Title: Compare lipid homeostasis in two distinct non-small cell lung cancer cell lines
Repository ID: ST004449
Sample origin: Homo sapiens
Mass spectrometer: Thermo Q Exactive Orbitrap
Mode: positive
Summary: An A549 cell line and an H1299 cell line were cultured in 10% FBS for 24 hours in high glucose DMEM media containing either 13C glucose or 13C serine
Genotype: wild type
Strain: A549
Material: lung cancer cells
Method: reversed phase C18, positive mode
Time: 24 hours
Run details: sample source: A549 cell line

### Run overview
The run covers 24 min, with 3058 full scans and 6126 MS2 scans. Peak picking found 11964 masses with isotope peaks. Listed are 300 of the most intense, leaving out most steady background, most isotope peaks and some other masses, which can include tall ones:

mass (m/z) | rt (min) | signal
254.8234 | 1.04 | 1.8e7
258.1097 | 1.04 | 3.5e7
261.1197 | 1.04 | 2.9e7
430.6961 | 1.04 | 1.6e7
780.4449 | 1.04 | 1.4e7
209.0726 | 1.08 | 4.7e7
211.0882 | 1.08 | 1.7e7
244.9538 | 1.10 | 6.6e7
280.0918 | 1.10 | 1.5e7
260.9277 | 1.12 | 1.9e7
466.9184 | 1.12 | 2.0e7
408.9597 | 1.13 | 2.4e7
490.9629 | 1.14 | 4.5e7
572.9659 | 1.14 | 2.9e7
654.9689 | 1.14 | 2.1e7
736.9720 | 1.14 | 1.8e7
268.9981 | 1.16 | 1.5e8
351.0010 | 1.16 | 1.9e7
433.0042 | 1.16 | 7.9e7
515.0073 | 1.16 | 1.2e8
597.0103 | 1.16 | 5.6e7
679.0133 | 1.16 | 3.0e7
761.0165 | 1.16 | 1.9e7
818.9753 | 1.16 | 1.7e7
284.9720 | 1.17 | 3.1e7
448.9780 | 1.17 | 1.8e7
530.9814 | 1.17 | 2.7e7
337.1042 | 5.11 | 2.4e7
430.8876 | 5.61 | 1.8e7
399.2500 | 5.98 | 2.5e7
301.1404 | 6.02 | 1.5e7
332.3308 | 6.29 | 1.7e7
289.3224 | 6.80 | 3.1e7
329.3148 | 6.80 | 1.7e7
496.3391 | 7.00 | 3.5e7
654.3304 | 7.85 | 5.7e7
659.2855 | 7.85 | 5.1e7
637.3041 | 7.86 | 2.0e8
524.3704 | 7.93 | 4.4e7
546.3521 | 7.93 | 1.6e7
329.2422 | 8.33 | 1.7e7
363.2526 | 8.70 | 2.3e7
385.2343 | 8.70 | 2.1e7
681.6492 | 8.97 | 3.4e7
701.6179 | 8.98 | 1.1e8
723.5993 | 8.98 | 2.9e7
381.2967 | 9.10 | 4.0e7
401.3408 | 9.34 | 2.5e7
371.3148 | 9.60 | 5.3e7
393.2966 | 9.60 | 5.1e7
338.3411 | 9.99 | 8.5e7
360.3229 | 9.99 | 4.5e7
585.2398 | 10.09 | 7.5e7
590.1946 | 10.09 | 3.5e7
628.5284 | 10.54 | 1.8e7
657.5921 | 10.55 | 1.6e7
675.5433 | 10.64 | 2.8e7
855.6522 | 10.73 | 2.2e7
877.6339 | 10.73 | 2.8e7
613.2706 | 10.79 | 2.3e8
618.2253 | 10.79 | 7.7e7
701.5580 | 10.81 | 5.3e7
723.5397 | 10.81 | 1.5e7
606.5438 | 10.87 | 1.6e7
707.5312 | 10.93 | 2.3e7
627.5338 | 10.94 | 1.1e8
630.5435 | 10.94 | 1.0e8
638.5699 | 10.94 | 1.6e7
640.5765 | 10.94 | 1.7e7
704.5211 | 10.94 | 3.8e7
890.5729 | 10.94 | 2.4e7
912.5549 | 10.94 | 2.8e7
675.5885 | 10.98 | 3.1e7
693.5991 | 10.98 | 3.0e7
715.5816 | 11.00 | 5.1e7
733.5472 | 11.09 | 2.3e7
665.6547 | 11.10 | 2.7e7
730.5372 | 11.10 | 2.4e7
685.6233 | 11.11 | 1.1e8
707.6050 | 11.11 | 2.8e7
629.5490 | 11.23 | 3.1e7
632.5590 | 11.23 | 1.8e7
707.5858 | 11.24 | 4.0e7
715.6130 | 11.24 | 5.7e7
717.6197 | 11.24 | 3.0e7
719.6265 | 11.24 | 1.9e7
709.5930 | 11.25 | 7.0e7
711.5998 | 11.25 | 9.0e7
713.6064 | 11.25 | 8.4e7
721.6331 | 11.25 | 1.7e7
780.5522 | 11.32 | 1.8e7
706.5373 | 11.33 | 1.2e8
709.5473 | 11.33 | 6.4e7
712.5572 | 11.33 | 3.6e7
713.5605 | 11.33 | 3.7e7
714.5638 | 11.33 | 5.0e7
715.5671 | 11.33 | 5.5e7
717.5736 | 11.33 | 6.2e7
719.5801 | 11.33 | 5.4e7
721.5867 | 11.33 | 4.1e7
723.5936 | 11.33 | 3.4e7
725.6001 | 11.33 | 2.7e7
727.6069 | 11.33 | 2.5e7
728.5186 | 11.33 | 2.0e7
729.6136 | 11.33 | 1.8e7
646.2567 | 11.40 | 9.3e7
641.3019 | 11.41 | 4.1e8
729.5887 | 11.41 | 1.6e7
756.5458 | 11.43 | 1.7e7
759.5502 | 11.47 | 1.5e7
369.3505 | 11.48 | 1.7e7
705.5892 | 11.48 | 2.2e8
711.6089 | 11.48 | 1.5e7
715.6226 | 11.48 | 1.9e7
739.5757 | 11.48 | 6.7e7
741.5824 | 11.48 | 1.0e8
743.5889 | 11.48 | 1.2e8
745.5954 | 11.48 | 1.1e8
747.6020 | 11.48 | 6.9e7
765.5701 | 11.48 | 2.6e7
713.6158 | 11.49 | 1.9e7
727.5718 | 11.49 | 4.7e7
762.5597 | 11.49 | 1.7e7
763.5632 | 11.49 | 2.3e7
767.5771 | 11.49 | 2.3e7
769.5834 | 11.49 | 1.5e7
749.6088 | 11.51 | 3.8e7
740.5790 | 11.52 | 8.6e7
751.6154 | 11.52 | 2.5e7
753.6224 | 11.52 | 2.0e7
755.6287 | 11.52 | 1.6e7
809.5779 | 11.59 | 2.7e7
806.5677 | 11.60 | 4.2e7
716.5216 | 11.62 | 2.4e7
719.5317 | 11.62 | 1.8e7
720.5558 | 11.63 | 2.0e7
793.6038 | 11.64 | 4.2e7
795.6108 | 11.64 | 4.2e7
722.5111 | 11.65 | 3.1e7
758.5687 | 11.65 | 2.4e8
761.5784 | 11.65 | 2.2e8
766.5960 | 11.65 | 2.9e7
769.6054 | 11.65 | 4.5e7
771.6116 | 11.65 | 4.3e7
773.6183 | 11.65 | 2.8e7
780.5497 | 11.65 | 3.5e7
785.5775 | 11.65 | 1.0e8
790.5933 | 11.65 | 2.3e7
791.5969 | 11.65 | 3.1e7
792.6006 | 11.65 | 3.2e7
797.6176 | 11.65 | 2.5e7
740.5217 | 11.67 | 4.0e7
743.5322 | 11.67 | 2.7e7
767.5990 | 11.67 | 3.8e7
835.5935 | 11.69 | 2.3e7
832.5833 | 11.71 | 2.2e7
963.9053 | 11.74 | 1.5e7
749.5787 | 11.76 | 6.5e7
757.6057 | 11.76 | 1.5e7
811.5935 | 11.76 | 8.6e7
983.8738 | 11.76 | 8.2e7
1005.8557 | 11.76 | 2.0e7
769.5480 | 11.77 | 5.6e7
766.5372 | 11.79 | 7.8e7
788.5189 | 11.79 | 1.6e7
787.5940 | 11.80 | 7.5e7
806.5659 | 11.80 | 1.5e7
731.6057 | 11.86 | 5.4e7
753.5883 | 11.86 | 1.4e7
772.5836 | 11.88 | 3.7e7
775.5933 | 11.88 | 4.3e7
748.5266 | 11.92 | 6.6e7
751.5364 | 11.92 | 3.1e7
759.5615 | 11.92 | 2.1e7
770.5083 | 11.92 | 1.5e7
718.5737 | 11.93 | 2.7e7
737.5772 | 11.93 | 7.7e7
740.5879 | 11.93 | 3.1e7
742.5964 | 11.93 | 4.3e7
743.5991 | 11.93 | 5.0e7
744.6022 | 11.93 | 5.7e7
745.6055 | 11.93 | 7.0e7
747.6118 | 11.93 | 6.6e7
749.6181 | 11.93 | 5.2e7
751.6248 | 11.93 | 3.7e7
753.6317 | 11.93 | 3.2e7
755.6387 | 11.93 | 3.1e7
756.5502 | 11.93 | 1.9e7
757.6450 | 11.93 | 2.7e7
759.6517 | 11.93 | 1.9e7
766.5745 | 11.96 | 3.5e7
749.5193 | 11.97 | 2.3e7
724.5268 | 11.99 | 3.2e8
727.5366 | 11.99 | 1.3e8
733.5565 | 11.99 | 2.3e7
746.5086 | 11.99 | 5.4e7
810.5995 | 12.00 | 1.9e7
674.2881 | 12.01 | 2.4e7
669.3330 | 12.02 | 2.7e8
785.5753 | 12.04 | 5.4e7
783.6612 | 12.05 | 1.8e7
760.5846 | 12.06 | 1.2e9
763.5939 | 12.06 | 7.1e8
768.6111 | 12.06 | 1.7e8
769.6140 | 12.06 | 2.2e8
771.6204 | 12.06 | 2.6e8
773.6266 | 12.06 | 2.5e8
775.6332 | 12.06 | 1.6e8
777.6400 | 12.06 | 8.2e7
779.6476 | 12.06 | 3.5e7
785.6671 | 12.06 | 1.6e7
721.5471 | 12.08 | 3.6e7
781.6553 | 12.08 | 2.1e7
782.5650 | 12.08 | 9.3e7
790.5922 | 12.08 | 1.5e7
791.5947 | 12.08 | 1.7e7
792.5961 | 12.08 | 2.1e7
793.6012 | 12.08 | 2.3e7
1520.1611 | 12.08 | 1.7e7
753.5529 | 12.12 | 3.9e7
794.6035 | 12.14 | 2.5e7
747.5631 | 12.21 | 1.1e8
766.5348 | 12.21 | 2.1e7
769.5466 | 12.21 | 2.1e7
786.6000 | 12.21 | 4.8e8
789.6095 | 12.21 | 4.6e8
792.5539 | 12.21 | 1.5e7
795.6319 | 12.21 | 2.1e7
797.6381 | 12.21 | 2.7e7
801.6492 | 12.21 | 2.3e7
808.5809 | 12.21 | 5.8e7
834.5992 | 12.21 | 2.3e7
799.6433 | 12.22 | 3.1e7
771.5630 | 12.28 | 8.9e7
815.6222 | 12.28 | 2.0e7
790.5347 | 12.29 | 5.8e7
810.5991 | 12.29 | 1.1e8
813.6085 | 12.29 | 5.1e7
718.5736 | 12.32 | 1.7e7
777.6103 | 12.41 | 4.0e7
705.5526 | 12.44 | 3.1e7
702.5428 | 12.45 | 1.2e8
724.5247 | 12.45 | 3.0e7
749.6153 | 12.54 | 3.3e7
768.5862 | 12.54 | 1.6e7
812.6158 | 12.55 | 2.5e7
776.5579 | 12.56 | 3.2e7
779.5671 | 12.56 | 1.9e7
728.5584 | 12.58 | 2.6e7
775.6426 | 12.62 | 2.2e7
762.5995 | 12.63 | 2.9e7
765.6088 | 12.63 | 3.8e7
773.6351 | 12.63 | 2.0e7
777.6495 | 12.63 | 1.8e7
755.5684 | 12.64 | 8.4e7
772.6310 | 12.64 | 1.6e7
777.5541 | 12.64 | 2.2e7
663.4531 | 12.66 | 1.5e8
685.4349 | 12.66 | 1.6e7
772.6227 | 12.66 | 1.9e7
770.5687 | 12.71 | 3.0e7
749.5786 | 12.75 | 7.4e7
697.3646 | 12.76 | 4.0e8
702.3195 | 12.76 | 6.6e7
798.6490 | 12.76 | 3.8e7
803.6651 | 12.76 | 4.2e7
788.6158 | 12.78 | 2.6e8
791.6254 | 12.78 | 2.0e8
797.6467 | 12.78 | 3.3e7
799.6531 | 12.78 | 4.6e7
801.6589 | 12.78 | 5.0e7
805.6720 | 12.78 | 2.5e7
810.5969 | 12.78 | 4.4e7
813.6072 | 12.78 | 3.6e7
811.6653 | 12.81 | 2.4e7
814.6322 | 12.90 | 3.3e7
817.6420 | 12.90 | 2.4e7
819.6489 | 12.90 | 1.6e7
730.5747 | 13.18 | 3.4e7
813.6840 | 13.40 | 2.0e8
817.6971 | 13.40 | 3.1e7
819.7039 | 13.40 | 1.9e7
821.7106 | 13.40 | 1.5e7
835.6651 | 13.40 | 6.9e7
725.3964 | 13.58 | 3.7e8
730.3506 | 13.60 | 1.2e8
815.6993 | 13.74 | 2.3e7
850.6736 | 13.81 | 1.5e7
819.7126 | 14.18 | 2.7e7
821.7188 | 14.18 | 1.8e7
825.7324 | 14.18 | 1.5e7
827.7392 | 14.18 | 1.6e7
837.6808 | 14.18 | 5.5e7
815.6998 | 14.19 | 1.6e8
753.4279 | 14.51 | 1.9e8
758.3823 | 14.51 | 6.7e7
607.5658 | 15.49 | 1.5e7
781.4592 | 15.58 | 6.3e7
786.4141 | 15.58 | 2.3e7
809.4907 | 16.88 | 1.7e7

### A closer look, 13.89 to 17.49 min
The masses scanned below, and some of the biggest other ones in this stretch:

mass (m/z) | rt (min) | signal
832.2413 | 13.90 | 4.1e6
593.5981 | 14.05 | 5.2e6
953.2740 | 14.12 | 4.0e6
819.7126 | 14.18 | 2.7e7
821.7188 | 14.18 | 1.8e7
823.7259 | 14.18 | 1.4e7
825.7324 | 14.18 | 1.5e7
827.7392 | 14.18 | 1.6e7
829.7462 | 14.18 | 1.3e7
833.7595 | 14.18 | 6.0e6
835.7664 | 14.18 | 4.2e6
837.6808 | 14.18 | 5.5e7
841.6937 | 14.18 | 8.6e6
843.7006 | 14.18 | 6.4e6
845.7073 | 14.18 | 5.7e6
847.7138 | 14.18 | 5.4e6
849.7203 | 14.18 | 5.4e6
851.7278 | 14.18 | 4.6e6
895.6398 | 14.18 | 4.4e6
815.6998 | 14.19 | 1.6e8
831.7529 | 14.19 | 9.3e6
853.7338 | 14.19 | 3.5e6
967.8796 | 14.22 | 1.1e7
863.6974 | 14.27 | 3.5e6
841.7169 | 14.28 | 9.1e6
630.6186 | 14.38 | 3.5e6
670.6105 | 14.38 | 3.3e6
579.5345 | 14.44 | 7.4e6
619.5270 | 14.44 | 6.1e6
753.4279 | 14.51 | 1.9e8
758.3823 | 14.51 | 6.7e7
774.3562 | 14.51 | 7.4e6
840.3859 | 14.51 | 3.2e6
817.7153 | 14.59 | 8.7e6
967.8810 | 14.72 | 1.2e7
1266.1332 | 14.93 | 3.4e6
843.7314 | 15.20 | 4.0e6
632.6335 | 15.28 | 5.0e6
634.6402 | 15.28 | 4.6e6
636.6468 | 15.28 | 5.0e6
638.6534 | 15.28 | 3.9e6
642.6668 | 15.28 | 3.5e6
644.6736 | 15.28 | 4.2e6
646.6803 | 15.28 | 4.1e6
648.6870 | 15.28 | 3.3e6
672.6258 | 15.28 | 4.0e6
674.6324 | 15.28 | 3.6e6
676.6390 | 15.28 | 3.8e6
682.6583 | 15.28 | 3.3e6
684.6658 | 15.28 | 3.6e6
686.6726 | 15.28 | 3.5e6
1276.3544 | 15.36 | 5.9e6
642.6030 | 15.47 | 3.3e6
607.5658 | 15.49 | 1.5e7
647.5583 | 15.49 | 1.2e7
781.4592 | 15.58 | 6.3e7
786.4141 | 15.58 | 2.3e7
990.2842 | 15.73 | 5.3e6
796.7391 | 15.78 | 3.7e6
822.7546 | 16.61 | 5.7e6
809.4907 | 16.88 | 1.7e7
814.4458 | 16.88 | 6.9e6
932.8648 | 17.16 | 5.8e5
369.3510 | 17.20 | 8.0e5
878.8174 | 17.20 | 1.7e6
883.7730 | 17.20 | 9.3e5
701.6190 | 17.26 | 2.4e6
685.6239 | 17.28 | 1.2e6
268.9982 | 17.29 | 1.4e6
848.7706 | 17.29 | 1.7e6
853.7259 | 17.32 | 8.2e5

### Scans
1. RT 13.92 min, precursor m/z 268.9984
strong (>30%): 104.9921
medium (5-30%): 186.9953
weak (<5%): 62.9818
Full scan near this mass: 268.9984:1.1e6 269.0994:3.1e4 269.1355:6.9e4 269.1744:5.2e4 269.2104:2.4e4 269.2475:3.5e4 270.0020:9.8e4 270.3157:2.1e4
Reads as salt cluster ion (C6H9O6Na4+). Estimated probability 0.97.

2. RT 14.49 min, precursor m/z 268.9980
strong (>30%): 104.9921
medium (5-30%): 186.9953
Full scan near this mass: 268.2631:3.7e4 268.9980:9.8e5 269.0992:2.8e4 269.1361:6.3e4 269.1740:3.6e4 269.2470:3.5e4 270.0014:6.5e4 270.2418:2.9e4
Reads as salt cluster ion (C6H9O6Na4+). Estimated probability 0.97.

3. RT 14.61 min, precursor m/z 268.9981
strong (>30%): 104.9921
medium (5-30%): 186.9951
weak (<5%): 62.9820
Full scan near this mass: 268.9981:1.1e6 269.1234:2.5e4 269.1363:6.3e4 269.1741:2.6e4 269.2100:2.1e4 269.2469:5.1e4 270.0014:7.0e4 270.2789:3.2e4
Reads as salt cluster ion (C6H9O6Na4+). Estimated probability 0.97.

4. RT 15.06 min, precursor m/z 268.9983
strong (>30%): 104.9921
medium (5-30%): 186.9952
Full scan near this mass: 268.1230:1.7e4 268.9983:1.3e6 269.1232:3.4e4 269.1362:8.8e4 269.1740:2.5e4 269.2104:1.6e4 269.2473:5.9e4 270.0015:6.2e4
Reads as salt cluster ion (C6H9O6Na4+). Estimated probability 0.97.

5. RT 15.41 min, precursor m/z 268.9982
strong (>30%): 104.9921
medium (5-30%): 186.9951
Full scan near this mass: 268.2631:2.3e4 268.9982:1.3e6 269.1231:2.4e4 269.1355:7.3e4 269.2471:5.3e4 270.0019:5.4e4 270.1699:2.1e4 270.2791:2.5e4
Reads as salt cluster ion (C6H9O6Na4+). Estimated probability 0.97.

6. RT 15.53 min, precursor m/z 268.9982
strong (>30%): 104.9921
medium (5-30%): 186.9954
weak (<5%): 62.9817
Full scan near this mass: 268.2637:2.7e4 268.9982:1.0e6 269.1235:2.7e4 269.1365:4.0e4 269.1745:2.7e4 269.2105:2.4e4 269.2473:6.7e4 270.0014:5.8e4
Reads as salt cluster ion (C6H9O6Na4+). Estimated probability 0.97.

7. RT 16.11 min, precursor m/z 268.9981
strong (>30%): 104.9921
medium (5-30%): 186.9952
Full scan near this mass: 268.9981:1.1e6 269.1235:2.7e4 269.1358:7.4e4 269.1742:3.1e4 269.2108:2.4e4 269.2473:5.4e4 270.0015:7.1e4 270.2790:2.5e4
Reads as salt cluster ion (C6H9O6Na4+). Estimated probability 0.97.

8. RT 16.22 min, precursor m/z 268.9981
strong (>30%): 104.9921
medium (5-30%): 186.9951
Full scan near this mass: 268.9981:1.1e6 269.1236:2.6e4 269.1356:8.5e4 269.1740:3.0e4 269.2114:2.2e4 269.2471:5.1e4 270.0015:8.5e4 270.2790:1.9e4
Reads as salt cluster ion (C6H9O6Na4+). Estimated probability 0.97.

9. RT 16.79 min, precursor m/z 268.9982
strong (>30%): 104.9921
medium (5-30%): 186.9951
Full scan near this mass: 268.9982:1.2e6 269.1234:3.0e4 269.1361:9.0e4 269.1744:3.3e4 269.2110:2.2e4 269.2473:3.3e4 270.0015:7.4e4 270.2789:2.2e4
Reads as salt cluster ion (C6H9O6Na4+). Estimated probability 0.97.

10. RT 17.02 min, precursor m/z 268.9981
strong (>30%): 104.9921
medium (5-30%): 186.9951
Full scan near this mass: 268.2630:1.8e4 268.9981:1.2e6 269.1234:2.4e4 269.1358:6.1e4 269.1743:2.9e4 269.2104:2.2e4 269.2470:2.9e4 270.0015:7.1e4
Reads as salt cluster ion (C6H9O6Na4+). Estimated probability 0.97.

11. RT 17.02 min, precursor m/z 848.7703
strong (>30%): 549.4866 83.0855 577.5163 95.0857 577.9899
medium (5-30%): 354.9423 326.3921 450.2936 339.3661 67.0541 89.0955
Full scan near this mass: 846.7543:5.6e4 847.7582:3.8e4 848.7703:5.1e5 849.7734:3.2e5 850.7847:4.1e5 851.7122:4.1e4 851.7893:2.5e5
Ion C53H102NO6+, likely [M+NH4]+ of C53H98O6; structure open. Estimated probability 0.83. Class: Glycerolipids.
Peak assignments: 67.0541 C5H7+; 83.0855 C6H11+; 89.0955 C5H13O+; 95.0857 C7H11+; 549.4866 C35H65O4+; 577.5163 C37H69O4+

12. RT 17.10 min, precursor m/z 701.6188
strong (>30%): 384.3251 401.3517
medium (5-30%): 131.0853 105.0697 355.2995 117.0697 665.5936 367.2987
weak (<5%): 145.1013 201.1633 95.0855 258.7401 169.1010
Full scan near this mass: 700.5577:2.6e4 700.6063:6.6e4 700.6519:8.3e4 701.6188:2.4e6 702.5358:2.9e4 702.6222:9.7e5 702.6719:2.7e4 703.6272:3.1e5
Tentative composition C44H81N2O4+. Estimated probability 0.67. Class: Fatty Acyls.
Ranked candidates for C44H80N2O4 [M+H]+: CCCCCCC(O)CCCCCCCCCCC(=O)NCc1cccc(CNC(=O)CCCCCCCCCCC(O)CCCCCC)c1, p=0.47; other, p=0.53
Peak assignments: 105.0697 C8H9+; 117.0697 C9H9+; 131.0853 C10H11+; 145.1013 C11H13+; 201.1633 C15H21+; 355.2995 C25H39O+; 367.2987 C26H39O+; 384.3251 C26H42NO+; 401.3517 C26H45N2O+

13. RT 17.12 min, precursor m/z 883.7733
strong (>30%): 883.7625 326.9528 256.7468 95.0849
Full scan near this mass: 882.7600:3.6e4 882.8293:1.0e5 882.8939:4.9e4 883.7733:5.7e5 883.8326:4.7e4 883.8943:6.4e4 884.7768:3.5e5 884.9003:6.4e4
The ion is C55H104NaO6+. Another ion of the same compound would help confirm this.

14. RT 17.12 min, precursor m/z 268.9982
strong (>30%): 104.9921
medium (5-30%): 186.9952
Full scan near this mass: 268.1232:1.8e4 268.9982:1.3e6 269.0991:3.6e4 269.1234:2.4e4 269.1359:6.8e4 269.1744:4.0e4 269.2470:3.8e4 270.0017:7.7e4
Reads as salt cluster ion (C6H9O6Na4+). Estimated probability 0.97.

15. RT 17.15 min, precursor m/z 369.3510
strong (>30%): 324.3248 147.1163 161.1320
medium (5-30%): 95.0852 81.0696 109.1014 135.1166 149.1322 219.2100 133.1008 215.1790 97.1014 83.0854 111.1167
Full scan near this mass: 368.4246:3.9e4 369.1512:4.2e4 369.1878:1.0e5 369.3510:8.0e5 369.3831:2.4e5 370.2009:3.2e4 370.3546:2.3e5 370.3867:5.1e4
The ion is C27H45+. Estimated probability 1.00. Class: Steroids and steroid derivatives.
Ranked candidates: Cholesterol, CC(C)CCCC(C)C1CCC2C3CC=C4CC(O)CCC4(C)C3CCC12C as [M+H-H2O]+, p=0.29; 5-beta-cholestan-3-beta,6-beta-diol, CC(C)CCCC(C)C1CCC2C3CC(O)C4CC(O)CCC4(C)C3CCC12C as [M+H-2H2O]+, p=0.10; CC(C)CCCC(C)C1CCC2C3CCC4CC(O)CC(O)C4(C)C3CCC12C as [M+H-2H2O]+, p=0.05; 5beta-cholestane-3alpha,7alpha-diol, CC(C)CCCC(C)C1CCC2C3C(O)CC4CC(O)CCC4(C)C3CCC12C as [M+H-2H2O]+, p=0.04; 5alpha-Hydroxycholesterol, CC(C)CCCC(C)C1CCC2C3CCC4(O)CC(O)CCC4(C)C3CCC12C as [M+H-2H2O]+, p=0.03; other, p=0.49
Peak assignments: 81.0696 C6H9+; 83.0854 C6H11+; 95.0852 C7H11+; 97.1014 C7H13+; 109.1014 C8H13+; 111.1167 C8H15+; 133.1008 C10H13+; 135.1166 C10H15+; 147.1163 C11H15+; 149.1322 C11H17+; 161.1320 C12H17+; 215.1790 C16H23+; 219.2100 C16H27+

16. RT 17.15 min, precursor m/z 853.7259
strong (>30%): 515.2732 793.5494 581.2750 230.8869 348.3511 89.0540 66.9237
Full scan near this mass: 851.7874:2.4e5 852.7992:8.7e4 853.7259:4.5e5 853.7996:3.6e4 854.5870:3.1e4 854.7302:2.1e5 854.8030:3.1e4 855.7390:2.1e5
Comes out with scan 11, and the two masses fit one molecule, C53H98O6, as [M+NH4]+ there and [M+Na]+ here. That would make the ion C53H98NaO6+.

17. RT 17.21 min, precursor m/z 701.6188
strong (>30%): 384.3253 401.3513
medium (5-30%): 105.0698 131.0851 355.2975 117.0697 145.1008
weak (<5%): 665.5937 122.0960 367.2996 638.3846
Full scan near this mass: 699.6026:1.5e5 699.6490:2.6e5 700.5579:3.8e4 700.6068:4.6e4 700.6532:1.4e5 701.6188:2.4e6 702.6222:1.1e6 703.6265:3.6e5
Tentative composition C44H81N2O4+. Estimated probability 0.67. Class: Fatty Acyls.
Ranked candidates for C44H80N2O4 [M+H]+: CCCCCCC(O)CCCCCCCCCCC(=O)NCc1cccc(CNC(=O)CCCCCCCCCCC(O)CCCCCC)c1, p=0.47; other, p=0.53
Peak assignments: 105.0698 C8H9+; 117.0697 C9H9+; 131.0851 C10H11+; 145.1008 C11H13+; 355.2975 C25H39O+; 384.3253 C26H42NO+; 401.3513 C26H45N2O+

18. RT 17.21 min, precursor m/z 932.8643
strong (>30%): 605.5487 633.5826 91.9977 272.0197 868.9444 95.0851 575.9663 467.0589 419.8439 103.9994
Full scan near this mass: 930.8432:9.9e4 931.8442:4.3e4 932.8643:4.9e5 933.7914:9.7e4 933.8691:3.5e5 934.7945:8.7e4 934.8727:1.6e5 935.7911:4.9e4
Tentative composition C59H114NO6+.

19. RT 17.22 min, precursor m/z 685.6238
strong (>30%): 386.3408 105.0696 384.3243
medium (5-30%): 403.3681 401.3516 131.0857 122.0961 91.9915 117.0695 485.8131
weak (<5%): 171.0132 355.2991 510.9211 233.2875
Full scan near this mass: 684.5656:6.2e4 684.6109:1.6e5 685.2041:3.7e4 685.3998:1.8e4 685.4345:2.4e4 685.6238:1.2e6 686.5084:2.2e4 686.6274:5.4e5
Tentative composition C44H81N2O3+. Estimated probability 0.67.
Ranked candidates for C44H80N2O3 [M+H]+: CCCCCCCCCCCCCCCCCC(=O)NCc1cccc(CNC(=O)CCCCCCCCCCC(O)CCCCCC)c1, p=0.15; CCCCCCCCCCCCCCCCCC(=O)NCc1ccc(CNC(=O)CCCCCCCCCCC(O)CCCCCC)cc1 (in silico), p=0.04; other, p=0.81
Peak assignments: 105.0696 C8H9+; 117.0695 C9H9+; 122.0961 C8H12N+; 131.0857 C10H11+; 355.2991 C25H39O+; 384.3243 C26H42NO+; 386.3408 C26H44NO+; 401.3516 C26H45N2O+; 403.3681 C26H47N2O+

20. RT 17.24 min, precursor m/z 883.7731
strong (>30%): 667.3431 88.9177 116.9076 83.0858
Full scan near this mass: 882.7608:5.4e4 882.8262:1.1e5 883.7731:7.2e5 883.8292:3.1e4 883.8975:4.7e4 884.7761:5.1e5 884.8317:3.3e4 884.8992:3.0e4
The ion is C55H104NaO6+. Another ion of the same compound would help confirm this.

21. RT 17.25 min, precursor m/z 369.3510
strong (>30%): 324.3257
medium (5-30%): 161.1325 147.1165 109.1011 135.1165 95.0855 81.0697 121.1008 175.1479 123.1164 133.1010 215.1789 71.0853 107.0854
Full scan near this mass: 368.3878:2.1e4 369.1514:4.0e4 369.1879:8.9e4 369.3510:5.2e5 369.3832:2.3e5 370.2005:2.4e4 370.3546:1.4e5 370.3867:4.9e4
The ion is C27H45+. Estimated probability 0.99. Class: Steroids and steroid derivatives.
Peak assignments: 71.0853 C5H11+; 81.0697 C6H9+; 95.0855 C7H11+; 107.0854 C8H11+; 109.1011 C8H13+; 121.1008 C9H13+; 123.1164 C9H15+; 133.1010 C10H13+; 135.1165 C10H15+; 147.1165 C11H15+; 161.1325 C12H17+; 175.1479 C13H19+; 215.1789 C16H23+

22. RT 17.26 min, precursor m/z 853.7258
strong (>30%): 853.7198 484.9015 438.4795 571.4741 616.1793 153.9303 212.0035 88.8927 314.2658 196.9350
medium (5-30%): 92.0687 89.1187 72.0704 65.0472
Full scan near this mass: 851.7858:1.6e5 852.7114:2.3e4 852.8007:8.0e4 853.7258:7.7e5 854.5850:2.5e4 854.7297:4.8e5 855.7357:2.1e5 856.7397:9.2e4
This mass peaks at the same time as that of scan 11, and the two masses fit one molecule, C53H98O6, as [M+NH4]+ there and [M+Na]+ here. So this ion is probably C53H98NaO6+.

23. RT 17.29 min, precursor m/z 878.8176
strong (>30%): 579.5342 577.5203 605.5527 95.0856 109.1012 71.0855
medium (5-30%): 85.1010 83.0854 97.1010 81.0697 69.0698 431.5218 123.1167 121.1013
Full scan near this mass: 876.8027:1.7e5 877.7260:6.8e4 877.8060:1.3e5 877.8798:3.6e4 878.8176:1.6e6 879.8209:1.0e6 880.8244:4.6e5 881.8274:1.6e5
Level 3: TG 52:1 | C55H104O6 | [M+NH4]+.
Peak assignments: 69.0698 C5H9+; 71.0855 C5H11+; 81.0697 C6H9+; 83.0854 C6H11+; 85.1010 C6H13+; 95.0856 C7H11+; 97.1010 C7H13+; 109.1012 C8H13+; 121.1013 C9H13+; 123.1167 C9H15+; 579.5342 C37H71O4+

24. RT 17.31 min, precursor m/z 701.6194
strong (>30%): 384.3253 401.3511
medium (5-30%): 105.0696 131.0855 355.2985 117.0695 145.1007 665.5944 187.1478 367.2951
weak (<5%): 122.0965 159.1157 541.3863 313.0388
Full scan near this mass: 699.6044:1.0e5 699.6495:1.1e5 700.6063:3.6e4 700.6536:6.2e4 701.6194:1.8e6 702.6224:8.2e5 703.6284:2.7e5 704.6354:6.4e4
Tentative composition C44H81N2O4+. Estimated probability 0.67. Class: Fatty Acyls.
Ranked candidates for C44H80N2O4 [M+H]+: CCCCCCC(O)CCCCCCCCCCC(=O)NCc1cccc(CNC(=O)CCCCCCCCCCC(O)CCCCCC)c1, p=0.47; other, p=0.53
Peak assignments: 105.0696 C8H9+; 117.0695 C9H9+; 122.0965 C8H12N+; 131.0855 C10H11+; 145.1007 C11H13+; 187.1478 C14H19+; 355.2985 C25H39O+; 367.2951 C21H39N2O3+; 384.3253 C26H42NO+; 401.3511 C26H45N2O+; 665.5944 C44H77N2O2+

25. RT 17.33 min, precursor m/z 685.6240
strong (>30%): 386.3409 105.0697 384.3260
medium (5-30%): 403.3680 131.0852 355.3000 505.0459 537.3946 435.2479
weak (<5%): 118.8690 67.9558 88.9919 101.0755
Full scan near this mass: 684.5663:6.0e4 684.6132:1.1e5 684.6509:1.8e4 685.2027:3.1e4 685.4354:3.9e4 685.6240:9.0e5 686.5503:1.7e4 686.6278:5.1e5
Tentative composition C44H81N2O3+. Estimated probability 0.67.
Ranked candidates for C44H80N2O3 [M+H]+: CCCCCCCCCCCCCCCCCC(=O)NCc1cccc(CNC(=O)CCCCCCCCCCC(O)CCCCCC)c1, p=0.15; CCCCCCCCCCCCCCCCCC(=O)NCc1ccc(CNC(=O)CCCCCCCCCCC(O)CCCCCC)cc1 (in silico), p=0.04; other, p=0.81
Peak assignments: 105.0697 C8H9+; 131.0852 C10H11+; 355.3000 C25H39O+; 384.3260 C26H42NO+; 386.3409 C26H44NO+; 403.3680 C26H47N2O+

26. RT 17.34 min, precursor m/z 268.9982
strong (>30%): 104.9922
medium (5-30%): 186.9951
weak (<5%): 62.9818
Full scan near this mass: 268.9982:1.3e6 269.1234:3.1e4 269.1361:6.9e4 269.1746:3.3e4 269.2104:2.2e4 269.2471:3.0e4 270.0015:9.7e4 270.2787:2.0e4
Reads as salt cluster ion (C6H9O6Na4+). Estimated probability 0.97.

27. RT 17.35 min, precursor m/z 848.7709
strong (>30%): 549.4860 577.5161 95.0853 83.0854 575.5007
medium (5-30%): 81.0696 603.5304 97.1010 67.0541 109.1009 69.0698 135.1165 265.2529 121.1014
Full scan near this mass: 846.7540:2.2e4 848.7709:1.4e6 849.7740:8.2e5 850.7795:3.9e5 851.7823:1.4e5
[M+NH4]+ of TG 50:2, C53H98O6 (rule-based lipid annotation). Sum composition; the individual chains are not resolved.
Peak assignments: 67.0541 C5H7+; 69.0698 C5H9+; 81.0696 C6H9+; 83.0854 C6H11+; 95.0853 C7H11+; 97.1010 C7H13+; 109.1009 C8H13+; 121.1014 C9H13+; 135.1165 C10H15+; 265.2529 C18H33O+; 549.4860 C35H65O4+; 575.5007 C37H67O4+; 577.5161 C37H69O4+

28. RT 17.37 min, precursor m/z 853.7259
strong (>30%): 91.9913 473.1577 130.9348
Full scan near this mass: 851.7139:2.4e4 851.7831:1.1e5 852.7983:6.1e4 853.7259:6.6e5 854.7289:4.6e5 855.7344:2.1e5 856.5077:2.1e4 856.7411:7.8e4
Comes out with scan 27, and the two masses fit one molecule, C53H98O6, as [M+NH4]+ there and [M+Na]+ here. So this ion is probably C53H98NaO6+.

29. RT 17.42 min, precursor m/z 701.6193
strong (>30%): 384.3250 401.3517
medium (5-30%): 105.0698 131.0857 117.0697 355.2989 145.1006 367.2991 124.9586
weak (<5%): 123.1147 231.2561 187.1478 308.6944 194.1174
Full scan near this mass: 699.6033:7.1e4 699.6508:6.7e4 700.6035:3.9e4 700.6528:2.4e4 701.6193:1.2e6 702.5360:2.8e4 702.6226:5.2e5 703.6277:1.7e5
Tentative composition C44H81N2O4+. Estimated probability 0.67. Class: Fatty Acyls.
Ranked candidates for C44H80N2O4 [M+H]+: CCCCCCC(O)CCCCCCCCCCC(=O)NCc1cccc(CNC(=O)CCCCCCCCCCC(O)CCCCCC)c1, p=0.46; other, p=0.54
Peak assignments: 105.0698 C8H9+; 117.0697 C9H9+; 131.0857 C10H11+; 145.1006 C11H13+; 187.1478 C14H19+; 194.1174 C11H16NO2+; 355.2989 C25H39O+; 367.2991 C26H39O+; 384.3250 C26H42NO+; 401.3517 C26H45N2O+

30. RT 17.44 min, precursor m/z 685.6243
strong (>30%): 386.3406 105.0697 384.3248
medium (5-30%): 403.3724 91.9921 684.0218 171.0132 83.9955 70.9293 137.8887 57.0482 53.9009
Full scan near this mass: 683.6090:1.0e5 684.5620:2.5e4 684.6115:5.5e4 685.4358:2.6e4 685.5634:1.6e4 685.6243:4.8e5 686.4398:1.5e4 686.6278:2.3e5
Ion C44H81N2O3+, likely [M+H]+ of C44H80N2O3; structure open. Estimated probability 0.78. Class: Fatty Acyls. This scan alone may not settle the call.
Ranked candidates for C44H80N2O3 [M+H]+: CCCCCCCCCCCCCCCCCC(=O)NCc1cccc(CNC(=O)CCCCCCCCCCC(O)CCCCCC)c1, p=0.22; other, p=0.78
Peak assignments: 105.0697 C8H9+; 384.3248 C26H42NO+; 386.3406 C26H44NO+

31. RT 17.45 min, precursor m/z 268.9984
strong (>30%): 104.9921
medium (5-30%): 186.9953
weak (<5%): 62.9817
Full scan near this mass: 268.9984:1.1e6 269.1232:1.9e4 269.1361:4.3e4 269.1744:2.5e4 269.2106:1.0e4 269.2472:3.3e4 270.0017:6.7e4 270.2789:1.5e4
Reads as salt cluster ion (C6H9O6Na4+). Estimated probability 0.97.

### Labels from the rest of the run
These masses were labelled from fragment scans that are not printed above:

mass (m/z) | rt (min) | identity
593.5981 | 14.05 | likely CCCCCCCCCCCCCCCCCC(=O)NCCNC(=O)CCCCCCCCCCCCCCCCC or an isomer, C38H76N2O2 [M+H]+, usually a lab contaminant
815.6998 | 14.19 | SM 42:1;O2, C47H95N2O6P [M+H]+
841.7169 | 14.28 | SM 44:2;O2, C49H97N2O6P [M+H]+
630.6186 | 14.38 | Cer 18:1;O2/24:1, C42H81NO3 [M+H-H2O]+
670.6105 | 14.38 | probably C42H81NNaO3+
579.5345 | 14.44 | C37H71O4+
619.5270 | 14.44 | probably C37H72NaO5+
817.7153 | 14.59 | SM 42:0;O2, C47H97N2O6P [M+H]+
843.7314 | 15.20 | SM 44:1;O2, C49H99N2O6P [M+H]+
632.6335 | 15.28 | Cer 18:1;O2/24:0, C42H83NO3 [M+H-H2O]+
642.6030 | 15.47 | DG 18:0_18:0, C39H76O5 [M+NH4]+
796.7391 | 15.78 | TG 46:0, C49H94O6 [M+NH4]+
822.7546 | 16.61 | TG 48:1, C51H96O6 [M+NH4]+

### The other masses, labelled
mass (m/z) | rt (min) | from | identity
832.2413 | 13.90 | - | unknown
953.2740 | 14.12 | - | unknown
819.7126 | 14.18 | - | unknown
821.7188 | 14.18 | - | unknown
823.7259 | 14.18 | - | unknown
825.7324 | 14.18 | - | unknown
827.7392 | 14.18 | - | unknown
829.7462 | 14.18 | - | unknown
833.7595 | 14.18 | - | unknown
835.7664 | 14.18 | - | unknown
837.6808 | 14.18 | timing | probably [M+Na]+ of the molecule that gives 815.6998 (SM 42:1;O2)
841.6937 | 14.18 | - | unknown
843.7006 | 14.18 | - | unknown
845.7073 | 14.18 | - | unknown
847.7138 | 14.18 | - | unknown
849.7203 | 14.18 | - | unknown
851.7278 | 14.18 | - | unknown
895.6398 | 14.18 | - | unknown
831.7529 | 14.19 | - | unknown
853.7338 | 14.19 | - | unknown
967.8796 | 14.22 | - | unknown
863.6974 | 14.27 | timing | probably [M+Na]+ of the molecule that gives 841.7169 (SM 44:2;O2)
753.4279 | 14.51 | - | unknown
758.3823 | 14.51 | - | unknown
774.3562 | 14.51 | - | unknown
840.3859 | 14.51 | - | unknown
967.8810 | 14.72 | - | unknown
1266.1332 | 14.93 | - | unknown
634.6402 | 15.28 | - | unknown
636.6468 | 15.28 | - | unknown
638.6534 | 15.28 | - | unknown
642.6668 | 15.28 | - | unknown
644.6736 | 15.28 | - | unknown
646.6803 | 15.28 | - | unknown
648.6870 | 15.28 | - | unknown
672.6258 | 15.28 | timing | probably [M+Na]+ of the molecule that gives 632.6335 (Cer 18:1;O2/24:0)
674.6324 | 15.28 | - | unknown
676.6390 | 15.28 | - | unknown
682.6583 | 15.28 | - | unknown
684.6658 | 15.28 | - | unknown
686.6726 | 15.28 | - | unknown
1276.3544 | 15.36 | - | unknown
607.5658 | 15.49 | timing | probably [M+H-H2O]+ of the molecule that gives 642.6030 (DG 18:0_18:0)
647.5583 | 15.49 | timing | probably [M+Na]+ of the molecule that gives 642.6030 (DG 18:0_18:0)
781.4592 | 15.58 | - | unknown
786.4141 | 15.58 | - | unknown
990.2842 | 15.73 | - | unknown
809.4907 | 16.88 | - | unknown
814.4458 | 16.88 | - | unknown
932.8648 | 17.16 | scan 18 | tentatively C59H114NO6+
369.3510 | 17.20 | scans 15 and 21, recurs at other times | C27H45+ (perhaps background, or a peak's tail)
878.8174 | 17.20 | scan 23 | TG 52:1, C55H104O6 [M+NH4]+
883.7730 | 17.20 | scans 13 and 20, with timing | probably [M+Na]+ of the molecule that gives 878.8174 (TG 52:1)
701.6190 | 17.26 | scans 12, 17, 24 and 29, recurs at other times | tentatively C44H81N2O4+ (perhaps background, or a peak's tail)
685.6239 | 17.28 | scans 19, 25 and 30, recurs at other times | probably C44H80N2O3 [M+H]+ (perhaps background, or a peak's tail)
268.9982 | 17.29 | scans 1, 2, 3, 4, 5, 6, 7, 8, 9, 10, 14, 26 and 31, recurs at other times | probably a salt cluster ion (perhaps background, or a peak's tail)
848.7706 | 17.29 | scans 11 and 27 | TG 50:2, C53H98O6 [M+NH4]+
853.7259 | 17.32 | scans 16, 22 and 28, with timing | probably [M+Na]+ of the molecule that gives 848.7706 (TG 50:2)

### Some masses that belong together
- At 14.19 min, 2 masses probably come from one molecule, SM 42:1;O2 (C47H95N2O6P): 815.6998 [M+H]+ and 837.6808 [M+Na]+.
- At 14.28 min, 2 masses probably come from one molecule, SM 44:2;O2 (C49H97N2O6P): 841.7169 [M+H]+ and 863.6974 [M+Na]+.
- At 15.28 min, 2 masses probably come from one molecule, Cer 18:1;O2/24:0 (C42H83NO3): 632.6335 [M+H-H2O]+ and 672.6258 [M+Na]+.
- At 15.47 min, 3 masses probably come from one molecule, DG 18:0_18:0 (C39H76O5): 642.6030 [M+NH4]+, 647.5583 [M+Na]+ and 607.5658 [M+H-H2O]+.
- At 17.20 min, 2 masses probably come from one molecule, TG 52:1 (C55H104O6): 878.8174 [M+NH4]+ and 883.7730 [M+Na]+.
- At 17.29 min, 2 masses probably come from one molecule, TG 50:2 (C53H98O6): 848.7706 [M+NH4]+ and 853.7259 [M+Na]+.